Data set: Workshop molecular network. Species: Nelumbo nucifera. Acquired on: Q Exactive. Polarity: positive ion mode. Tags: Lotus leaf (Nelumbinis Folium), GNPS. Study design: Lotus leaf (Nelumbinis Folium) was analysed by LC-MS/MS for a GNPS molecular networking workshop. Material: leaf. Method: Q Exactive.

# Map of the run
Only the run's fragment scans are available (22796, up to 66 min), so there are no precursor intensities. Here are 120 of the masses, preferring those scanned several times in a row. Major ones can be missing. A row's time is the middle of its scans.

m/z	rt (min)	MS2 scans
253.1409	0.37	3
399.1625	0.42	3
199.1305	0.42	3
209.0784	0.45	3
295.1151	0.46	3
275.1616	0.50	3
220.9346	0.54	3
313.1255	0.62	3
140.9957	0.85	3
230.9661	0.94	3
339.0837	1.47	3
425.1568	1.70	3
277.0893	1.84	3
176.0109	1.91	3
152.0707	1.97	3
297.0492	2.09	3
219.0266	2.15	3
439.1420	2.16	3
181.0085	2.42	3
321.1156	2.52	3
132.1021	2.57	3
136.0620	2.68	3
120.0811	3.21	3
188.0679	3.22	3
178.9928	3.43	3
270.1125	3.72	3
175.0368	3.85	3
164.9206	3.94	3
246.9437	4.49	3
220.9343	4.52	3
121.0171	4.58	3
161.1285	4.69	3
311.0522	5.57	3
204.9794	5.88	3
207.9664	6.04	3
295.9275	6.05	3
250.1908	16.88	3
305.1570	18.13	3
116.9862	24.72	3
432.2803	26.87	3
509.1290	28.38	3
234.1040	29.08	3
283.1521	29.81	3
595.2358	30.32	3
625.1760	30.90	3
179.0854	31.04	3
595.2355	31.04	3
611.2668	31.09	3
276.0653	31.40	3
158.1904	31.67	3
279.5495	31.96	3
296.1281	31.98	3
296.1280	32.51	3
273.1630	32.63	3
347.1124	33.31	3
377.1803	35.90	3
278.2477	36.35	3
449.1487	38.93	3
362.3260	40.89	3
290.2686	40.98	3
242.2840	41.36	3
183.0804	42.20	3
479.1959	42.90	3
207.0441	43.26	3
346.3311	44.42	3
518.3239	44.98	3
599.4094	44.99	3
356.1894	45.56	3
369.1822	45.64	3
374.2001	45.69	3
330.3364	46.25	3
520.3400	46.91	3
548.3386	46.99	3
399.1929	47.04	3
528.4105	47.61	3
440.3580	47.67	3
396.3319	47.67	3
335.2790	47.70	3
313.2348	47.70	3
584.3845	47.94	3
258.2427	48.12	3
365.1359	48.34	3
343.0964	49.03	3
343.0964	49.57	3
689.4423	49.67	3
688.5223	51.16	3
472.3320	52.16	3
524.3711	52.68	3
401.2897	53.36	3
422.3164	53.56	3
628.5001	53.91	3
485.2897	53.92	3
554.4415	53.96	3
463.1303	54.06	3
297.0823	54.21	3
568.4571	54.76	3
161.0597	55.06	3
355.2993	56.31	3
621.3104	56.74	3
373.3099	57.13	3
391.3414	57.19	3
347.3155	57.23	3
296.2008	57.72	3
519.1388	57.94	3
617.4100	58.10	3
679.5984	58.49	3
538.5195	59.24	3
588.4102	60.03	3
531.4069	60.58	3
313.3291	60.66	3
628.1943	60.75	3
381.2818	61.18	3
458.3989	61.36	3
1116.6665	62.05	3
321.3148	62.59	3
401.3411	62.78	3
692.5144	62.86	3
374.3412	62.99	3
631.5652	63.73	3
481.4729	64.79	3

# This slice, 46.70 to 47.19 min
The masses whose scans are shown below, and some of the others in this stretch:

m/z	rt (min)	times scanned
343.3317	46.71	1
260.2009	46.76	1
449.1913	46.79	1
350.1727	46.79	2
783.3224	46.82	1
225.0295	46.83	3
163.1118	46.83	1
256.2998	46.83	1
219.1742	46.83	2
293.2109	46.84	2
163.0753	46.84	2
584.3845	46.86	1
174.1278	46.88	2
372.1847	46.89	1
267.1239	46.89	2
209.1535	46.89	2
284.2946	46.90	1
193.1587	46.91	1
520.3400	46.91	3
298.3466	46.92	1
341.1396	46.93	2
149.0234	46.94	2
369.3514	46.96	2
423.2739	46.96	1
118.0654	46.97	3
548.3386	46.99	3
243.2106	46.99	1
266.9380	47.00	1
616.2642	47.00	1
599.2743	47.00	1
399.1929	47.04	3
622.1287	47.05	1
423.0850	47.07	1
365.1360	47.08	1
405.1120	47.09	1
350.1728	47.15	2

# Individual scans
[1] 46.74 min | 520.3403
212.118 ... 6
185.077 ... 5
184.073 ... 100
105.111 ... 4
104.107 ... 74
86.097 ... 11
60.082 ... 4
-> Lipid: LPC 18:2 (C26H50NO7P, [M+H]+).
Assigned peaks:
- 60.082 = C3H10N+
- 86.097 = C5H12N+
- 104.107 = C5H14NO+
- 184.073 = C5H15NO4P+

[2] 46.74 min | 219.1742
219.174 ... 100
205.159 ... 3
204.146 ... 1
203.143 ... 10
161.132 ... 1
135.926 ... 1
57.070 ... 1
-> Composition C15H23O+; not identified further. Confidence 1.00.
Structure candidates for C15H24O2 [M+H-H2O]+, most likely first:
- 3,5-Di-tert-butyl-4-hydroxybenzyl alcohol, CC(C)(C)c1cc(CO)cc(C(C)(C)C)c1O (0.29)
- 2,6-di-tert-butyl-4-methoxyphenol, COc1cc(C(C)(C)C)c(O)c(C(C)(C)C)c1 (0.05)
- other (0.66)
Assigned peaks:
- 57.070 = C4H9+
- 161.132 = C12H17+ (loss of C3H6O)
- 203.143 = C14H19O+ (loss of CH4)
- 205.159 = C14H21O+ (loss of CH2)
- 219.174 = precursor

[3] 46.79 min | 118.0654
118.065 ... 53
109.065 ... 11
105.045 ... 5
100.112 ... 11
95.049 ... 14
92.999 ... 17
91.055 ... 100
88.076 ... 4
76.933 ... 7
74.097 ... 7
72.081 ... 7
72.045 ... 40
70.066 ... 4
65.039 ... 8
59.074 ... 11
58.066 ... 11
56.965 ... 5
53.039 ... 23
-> Composition C8H8N+; not identified further. Confidence 0.90.
Assigned peaks:
- 53.039 = C4H5+ (loss of C4H3N)
- 65.039 = C5H5+ (loss of C3H3N)
- 91.055 = C7H7+ (loss of HCN)
- 118.065 = precursor

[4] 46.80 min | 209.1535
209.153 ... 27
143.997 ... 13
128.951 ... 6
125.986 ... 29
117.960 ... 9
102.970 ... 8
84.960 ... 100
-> Ion formula probably C13H21O2+. The call may need more than this one scan. Much of the strong signal is not assigned to this ion.

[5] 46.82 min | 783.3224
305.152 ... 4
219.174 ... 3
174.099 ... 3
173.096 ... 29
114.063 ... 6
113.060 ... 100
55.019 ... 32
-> By mass alone: 173.096 C12H13O+, 113.060 C6H9O2+. No formula scored well. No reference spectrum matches.

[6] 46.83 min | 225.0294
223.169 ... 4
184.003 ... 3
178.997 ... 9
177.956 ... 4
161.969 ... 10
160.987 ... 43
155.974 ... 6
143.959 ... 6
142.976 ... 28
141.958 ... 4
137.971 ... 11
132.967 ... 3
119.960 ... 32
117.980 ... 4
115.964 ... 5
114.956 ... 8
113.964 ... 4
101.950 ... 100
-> Reads as inorganic or metal-containing ion. Confidence 0.80.

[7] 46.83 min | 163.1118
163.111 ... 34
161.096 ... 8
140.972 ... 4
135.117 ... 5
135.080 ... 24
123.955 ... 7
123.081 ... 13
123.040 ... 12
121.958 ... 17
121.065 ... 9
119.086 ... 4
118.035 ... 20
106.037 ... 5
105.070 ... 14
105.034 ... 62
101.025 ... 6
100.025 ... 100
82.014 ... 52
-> Ion formula probably C11H15O+. The call may need more than this one scan. Much of the strong signal is not assigned to this ion.

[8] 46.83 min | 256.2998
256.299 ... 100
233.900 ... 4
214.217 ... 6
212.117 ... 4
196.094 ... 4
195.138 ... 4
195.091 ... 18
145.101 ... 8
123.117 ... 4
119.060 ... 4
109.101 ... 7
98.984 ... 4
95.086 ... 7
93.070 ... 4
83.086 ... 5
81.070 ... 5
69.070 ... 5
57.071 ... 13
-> Ion formula probably C17H38N+.

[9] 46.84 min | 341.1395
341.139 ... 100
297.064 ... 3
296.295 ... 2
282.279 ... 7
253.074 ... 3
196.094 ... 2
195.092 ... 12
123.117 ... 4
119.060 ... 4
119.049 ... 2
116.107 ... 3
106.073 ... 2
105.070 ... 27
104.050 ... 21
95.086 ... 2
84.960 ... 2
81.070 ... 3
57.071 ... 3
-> Ion C21H17N4O+, likely [M+H]+ of C21H16N4O; structure open. Confidence 0.93.
Assigned peaks:
- 81.070 = C6H9+
- 104.050 = C7H6N+
- 105.070 = C8H9+
- 119.049 = C8H7O+
- 119.060 = C7H7N2+
- 195.092 = C13H11N2+
- 341.139 = precursor

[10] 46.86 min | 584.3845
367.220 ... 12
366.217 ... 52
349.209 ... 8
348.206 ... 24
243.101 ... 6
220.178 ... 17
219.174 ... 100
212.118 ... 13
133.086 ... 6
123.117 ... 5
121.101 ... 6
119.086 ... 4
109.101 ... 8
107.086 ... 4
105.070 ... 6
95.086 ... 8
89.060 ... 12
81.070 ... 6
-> By mass alone: 133.086 C6H13O3+, 121.101 C9H13+, 109.101 C8H13+, 105.070 C8H9+, 95.086 C7H11+, 89.060 C4H9O2+, 81.070 C6H9+. No formula scored well. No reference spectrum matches.

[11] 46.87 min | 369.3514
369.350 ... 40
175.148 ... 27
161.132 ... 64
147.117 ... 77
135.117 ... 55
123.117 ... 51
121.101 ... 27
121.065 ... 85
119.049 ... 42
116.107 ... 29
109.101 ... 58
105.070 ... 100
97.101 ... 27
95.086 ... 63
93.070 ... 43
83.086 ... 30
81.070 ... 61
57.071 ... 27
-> Composition C27H45+; not identified further. Confidence 1.00. Likely class: Steroids and steroid derivatives.
Structure candidates, most likely first:
- Cholesterol, CC(C)CCCC(C)C1CCC2C3CC=C4CC(O)CCC4(C)C3CCC12C as [M+H-H2O]+ (0.05)
- CC(C)CCCC(C)C1CCC2C3CCC4CC(O)CC(O)C4(C)C3CCC12C as [M+H-2H2O]+ (0.04)
- 5-beta-cholestan-3-beta,6-beta-diol, CC(C)CCCC(C)C1CCC2C3CC(O)C4CC(O)CCC4(C)C3CCC12C as [M+H-2H2O]+ (0.04)
- other (0.87)
Assigned peaks:
- 57.071 = C4H9+
- 81.070 = C6H9+
- 83.086 = C6H11+
- 93.070 = C7H9+
- 95.086 = C7H11+
- 97.101 = C7H13+
- 105.070 = C8H9+
- 109.101 = C8H13+
- 121.101 = C9H13+
- 123.117 = C9H15+
- 135.117 = C10H15+
- 147.117 = C11H15+
- 161.132 = C12H17+
- 175.148 = C13H19+
- 369.350 = precursor

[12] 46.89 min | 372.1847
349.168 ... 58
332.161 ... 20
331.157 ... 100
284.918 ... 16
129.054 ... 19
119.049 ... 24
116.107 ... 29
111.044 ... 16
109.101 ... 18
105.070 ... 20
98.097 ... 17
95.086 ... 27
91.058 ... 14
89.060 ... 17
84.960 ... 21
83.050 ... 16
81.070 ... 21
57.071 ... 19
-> By mass alone: 129.054 C6H9O3+, 119.049 C8H7O+, 116.107 C6H14NO+, 111.044 C6H7O2+, 109.101 C8H13+, 105.070 C8H9+, 98.097 C6H12N+, 95.086 C7H11+, 89.060 C4H9O2+, 83.050 C5H7O+, 81.070 C6H9+. Commonly read as 89.060 (polyethylene glycol unit), though other structures fit. No formula scored well. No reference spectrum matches.

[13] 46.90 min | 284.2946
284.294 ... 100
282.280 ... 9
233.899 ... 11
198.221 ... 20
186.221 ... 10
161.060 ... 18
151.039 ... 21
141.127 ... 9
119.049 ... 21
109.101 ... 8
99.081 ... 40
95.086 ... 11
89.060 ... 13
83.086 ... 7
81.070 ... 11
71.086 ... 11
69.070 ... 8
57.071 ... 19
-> Ion C18H38NO+, likely [M+H]+ of C18H37NO; structure open. Confidence 0.93.
Assigned peaks:
- 57.071 = C4H9+
- 69.070 = C5H9+
- 71.086 = C5H11+
- 81.070 = C6H9+
- 83.086 = C6H11+
- 95.086 = C7H11+
- 99.081 = C6H11O+
- 109.101 = C8H13+
- 141.127 = C9H17O+
- 186.221 = C12H28N+ (loss of C6H10O)
- 198.221 = C13H28N+ (loss of C5H10O)
- 284.294 = precursor

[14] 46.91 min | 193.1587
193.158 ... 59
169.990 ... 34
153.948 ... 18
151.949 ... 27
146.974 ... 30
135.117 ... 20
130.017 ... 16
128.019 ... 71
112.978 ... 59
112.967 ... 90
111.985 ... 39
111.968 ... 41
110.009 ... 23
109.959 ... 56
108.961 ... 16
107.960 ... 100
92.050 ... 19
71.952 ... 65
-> Ion C13H21O+, likely [M+H]+ of C13H20O; structure open. Much of the strong signal is not assigned to this ion.

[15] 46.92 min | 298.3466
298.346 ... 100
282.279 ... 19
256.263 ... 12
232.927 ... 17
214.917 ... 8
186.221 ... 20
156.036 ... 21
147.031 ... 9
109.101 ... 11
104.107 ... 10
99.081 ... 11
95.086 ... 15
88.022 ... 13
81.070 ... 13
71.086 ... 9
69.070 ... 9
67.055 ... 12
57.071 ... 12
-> By mass alone: 95.086 C7H11+, 81.070 C6H9+, 71.086 C5H11+. No formula scored well. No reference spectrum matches.

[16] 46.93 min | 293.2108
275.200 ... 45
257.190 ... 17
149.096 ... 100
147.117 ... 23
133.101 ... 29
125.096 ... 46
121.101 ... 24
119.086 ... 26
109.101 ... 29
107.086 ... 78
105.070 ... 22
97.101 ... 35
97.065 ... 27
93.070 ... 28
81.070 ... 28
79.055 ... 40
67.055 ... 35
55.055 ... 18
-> Composition C18H29O3+; not identified further. Confidence 1.00. Likely class: Fatty Acyls.
Assigned peaks:
- 55.055 = C4H7+
- 67.055 = C5H7+
- 79.055 = C6H7+
- 81.070 = C6H9+
- 93.070 = C7H9+
- 97.065 = C6H9O+
- 97.101 = C7H13+
- 105.070 = C8H9+
- 107.086 = C8H11+
- 109.101 = C8H13+
- 119.086 = C9H11+
- 121.101 = C9H13+
- 125.096 = C8H13O+
- 133.101 = C10H13+
- 147.117 = C11H15+
- 149.096 = C10H13O+
- 257.190 = C18H25O+ (loss of 2 H2O)
- 275.200 = C18H27O2+ (loss of H2O)

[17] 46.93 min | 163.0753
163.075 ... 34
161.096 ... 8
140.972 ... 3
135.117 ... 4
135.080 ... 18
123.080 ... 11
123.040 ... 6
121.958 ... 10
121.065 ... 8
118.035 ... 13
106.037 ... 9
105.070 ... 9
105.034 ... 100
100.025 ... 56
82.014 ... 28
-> Composition C10H11O2+; not identified further. Confidence 0.98.
Assigned peaks:
- 105.034 = C7H5O+ (loss of C3H6O)
- 105.070 = C8H9+ (loss of C2H2O2)
- 121.065 = C8H9O+ (loss of C2H2O)
- 135.080 = C9H11O+ (loss of CO)
- 163.075 = precursor

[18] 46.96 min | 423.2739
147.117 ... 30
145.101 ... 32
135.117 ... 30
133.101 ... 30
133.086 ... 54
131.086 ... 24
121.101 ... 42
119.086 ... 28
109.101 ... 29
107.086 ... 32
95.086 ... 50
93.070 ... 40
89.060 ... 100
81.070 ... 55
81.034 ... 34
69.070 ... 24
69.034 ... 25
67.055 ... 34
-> Composition C24H39O6+; not identified further. Confidence 0.91.
Structure candidates, most likely first:
- CCC=CCC=CCC=CCCCCCCCC(=O)OC(O)C(O)C(O)C(O)C(O)CO as [M+H-2H2O]+ (0.06)
- CCC=CCC=CCC=CCCCCCCCC(=O)OC(C)C(=O)OC(C)C(=O)O as [M+H]+ (0.03)
- other (0.91)
Assigned peaks:
- 67.055 = C5H7+
- 69.034 = C4H5O+
- 69.070 = C5H9+
- 81.034 = C5H5O+
- 81.070 = C6H9+
- 93.070 = C7H9+
- 95.086 = C7H11+
- 107.086 = C8H11+
- 109.101 = C8H13+
- 119.086 = C9H11+
- 121.101 = C9H13+
- 131.086 = C10H11+
- 133.101 = C10H13+
- 135.117 = C10H15+
- 145.101 = C11H13+
- 147.117 = C11H15+

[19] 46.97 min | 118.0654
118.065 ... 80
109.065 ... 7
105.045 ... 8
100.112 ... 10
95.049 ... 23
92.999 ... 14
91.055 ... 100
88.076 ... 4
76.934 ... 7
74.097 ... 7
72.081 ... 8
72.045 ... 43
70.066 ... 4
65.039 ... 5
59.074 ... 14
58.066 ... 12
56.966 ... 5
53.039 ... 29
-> Composition C8H8N+; not identified further. Confidence 0.90.
Assigned peaks:
- 53.039 = C4H5+ (loss of C4H3N)
- 65.039 = C5H5+ (loss of C3H3N)
- 91.055 = C7H7+ (loss of HCN)
- 118.065 = precursor

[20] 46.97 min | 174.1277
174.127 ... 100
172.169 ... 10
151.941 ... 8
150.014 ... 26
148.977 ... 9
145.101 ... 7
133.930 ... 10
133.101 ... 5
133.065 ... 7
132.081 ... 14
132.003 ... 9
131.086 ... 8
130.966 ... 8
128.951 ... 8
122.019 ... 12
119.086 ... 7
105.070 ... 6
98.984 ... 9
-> Ion formula probably C12H16N+. The call may need more than this one scan.

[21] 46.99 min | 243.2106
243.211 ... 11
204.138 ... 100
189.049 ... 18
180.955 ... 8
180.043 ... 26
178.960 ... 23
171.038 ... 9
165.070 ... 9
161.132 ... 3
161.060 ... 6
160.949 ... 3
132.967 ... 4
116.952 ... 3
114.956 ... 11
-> Composition C18H27+; not identified further. This ion alone may not settle the call. Much of the strong signal is not assigned to this ion.

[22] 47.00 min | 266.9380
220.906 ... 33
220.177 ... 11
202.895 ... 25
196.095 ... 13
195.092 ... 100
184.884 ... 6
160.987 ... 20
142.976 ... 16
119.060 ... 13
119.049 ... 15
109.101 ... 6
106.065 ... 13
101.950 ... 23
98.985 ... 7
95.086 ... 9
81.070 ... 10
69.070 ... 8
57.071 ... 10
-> No formula scored well. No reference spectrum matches.

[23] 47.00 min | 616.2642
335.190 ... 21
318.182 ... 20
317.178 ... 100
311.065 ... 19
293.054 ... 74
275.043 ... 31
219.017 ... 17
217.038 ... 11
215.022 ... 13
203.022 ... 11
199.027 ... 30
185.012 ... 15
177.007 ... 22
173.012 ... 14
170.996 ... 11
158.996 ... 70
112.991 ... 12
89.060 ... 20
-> By mass alone: 89.060 C4H9O2+. Commonly read as 89.060 (polyethylene glycol unit), though other structures fit. No formula scored well. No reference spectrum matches.

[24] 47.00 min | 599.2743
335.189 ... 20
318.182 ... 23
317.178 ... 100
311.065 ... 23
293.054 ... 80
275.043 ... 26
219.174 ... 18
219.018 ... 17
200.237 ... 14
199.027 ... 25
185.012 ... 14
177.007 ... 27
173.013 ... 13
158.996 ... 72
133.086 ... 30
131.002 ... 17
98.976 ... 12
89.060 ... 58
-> By mass alone: 133.086 C6H13O3+, 89.060 C4H9O2+. Commonly read as 133.086 (polyethylene glycol unit), 89.060 (polyethylene glycol unit), though other structures fit. No formula scored well. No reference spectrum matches.

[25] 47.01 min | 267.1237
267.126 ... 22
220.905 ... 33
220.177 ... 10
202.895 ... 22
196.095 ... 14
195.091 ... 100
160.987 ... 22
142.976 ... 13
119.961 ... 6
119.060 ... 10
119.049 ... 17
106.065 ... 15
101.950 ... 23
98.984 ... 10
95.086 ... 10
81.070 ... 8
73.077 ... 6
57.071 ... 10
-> By mass alone: 119.060 C7H7N2+, 106.065 C7H8N+, 95.086 C7H11+, 81.070 C6H9+. No formula scored well. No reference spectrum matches.

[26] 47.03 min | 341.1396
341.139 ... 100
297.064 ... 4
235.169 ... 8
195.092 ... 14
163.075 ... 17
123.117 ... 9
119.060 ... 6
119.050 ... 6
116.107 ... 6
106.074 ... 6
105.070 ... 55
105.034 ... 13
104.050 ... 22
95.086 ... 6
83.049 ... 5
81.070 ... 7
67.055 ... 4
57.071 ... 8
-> Ion C21H17N4O+, likely [M+H]+ of C21H16N4O; structure open. Confidence 0.93.
Assigned peaks:
- 67.055 = C5H7+
- 81.070 = C6H9+
- 83.049 = C5H7O+
- 104.050 = C7H6N+
- 105.034 = C7H5O+
- 105.070 = C8H9+
- 119.050 = C8H7O+
- 119.060 = C7H7N2+
- 163.075 = C8H9N3O+•
- 195.092 = C13H11N2+
- 341.139 = precursor

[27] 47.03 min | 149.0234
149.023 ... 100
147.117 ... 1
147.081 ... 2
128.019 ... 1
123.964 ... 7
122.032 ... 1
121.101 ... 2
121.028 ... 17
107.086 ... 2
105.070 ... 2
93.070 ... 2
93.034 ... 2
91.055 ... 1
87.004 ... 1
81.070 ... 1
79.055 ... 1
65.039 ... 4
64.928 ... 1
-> Composition C8H5O3+; not identified further. Confidence 0.99.
Assigned peaks:
- 65.039 = C5H5+ (loss of C3O3)
- 93.034 = C6H5O+ (loss of C2O2)
- 121.028 = C7H5O2+ (loss of CO)
- 149.023 = precursor

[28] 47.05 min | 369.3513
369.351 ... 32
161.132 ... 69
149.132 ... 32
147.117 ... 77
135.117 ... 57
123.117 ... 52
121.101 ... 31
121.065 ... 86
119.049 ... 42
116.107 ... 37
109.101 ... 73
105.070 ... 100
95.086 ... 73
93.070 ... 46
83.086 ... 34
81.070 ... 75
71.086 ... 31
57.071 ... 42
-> Composition C27H45+; not identified further. Confidence 1.00. Likely class: Steroids and steroid derivatives.
Structure candidates, most likely first:
- Cholesterol, CC(C)CCCC(C)C1CCC2C3CC=C4CC(O)CCC4(C)C3CCC12C as [M+H-H2O]+ (0.05)
- CC(C)CCCC(C)C1CCC2C3CCC4CC(O)CC(O)C4(C)C3CCC12C as [M+H-2H2O]+ (0.04)
- 5-beta-cholestan-3-beta,6-beta-diol, CC(C)CCCC(C)C1CCC2C3CC(O)C4CC(O)CCC4(C)C3CCC12C as [M+H-2H2O]+ (0.04)
- other (0.87)
Assigned peaks:
- 57.071 = C4H9+
- 71.086 = C5H11+
- 81.070 = C6H9+
- 83.086 = C6H11+
- 93.070 = C7H9+
- 95.086 = C7H11+
- 105.070 = C8H9+
- 109.101 = C8H13+
- 121.101 = C9H13+
- 123.117 = C9H15+
- 135.117 = C10H15+
- 147.117 = C11H15+
- 149.132 = C11H17+
- 161.132 = C12H17+
- 369.351 = precursor

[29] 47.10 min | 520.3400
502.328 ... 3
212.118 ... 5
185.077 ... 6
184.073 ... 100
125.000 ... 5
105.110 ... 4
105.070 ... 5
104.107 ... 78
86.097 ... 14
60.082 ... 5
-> Fragments are those of a lysophosphatidylcholine. Mass fits LPC 18:2, C26H50NO7P, as [M+H]+.
Assigned peaks:
- 60.082 = C3H10N+
- 86.097 = C5H12N+
- 104.107 = C5H14NO+
- 105.070 = C8H9+
- 125.000 = C2H6O4P+
- 184.073 = C5H15NO4P+

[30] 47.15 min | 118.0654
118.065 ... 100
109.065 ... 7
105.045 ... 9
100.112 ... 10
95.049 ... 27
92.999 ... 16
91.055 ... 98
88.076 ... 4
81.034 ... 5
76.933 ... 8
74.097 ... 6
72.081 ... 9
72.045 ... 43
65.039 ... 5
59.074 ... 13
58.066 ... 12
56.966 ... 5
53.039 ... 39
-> Composition C8H8N+; not identified further. Confidence 0.90.
Assigned peaks:
- 53.039 = C4H5+ (loss of C4H3N)
- 65.039 = C5H5+ (loss of C3H3N)
- 91.055 = C7H7+ (loss of HCN)
- 118.065 = precursor

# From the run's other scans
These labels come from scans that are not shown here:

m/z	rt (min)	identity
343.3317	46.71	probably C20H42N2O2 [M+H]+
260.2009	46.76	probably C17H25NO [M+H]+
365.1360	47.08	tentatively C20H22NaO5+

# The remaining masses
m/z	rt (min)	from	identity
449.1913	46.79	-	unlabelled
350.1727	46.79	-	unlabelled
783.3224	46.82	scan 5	unlabelled
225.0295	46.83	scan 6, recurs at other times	probably an inorganic or metal-containing ion (perhaps background, or a peak's tail)
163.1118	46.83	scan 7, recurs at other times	tentatively C11H15O+ (the spectrum may be mixed) (perhaps background, or a peak's tail)
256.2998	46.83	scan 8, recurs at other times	tentatively C17H38N+ (perhaps background, or a peak's tail)
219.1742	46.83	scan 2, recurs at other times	C15H23O+ (perhaps background, or a peak's tail)
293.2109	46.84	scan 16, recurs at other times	C18H29O3+ (perhaps background, or a peak's tail)
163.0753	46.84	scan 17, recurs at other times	C10H11O2+ (perhaps background, or a peak's tail)
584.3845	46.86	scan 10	unlabelled
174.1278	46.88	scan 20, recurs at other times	tentatively C12H16N+ (perhaps background, or a peak's tail)
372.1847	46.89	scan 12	unlabelled
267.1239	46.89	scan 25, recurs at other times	unlabelled (perhaps background, or a peak's tail)
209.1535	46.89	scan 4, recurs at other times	tentatively C13H21O2+ (the spectrum may be mixed) (perhaps background, or a peak's tail)
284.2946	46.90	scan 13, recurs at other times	probably C18H37NO [M+H]+ (perhaps background, or a peak's tail)
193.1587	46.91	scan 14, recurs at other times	probably C13H20O [M+H]+ (the spectrum may be mixed) (perhaps background, or a peak's tail)
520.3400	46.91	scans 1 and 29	LPC 18:2, C26H50NO7P [M+H]+
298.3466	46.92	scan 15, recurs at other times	unlabelled (perhaps background, or a peak's tail)
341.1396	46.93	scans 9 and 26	probably C21H16N4O [M+H]+
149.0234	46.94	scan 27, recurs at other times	C8H5O3+ (perhaps background, or a peak's tail)
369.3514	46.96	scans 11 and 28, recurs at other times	C27H45+ (perhaps background, or a peak's tail)
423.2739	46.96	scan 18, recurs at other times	C24H39O6+ (perhaps background, or a peak's tail)
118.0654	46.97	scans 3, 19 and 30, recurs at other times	C8H8N+ (perhaps background, or a peak's tail)
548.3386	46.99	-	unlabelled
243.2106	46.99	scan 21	probably C18H27+ (the spectrum may be mixed)
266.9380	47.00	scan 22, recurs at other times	unlabelled (perhaps background, or a peak's tail)
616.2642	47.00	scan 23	unlabelled
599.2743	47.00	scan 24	unlabelled
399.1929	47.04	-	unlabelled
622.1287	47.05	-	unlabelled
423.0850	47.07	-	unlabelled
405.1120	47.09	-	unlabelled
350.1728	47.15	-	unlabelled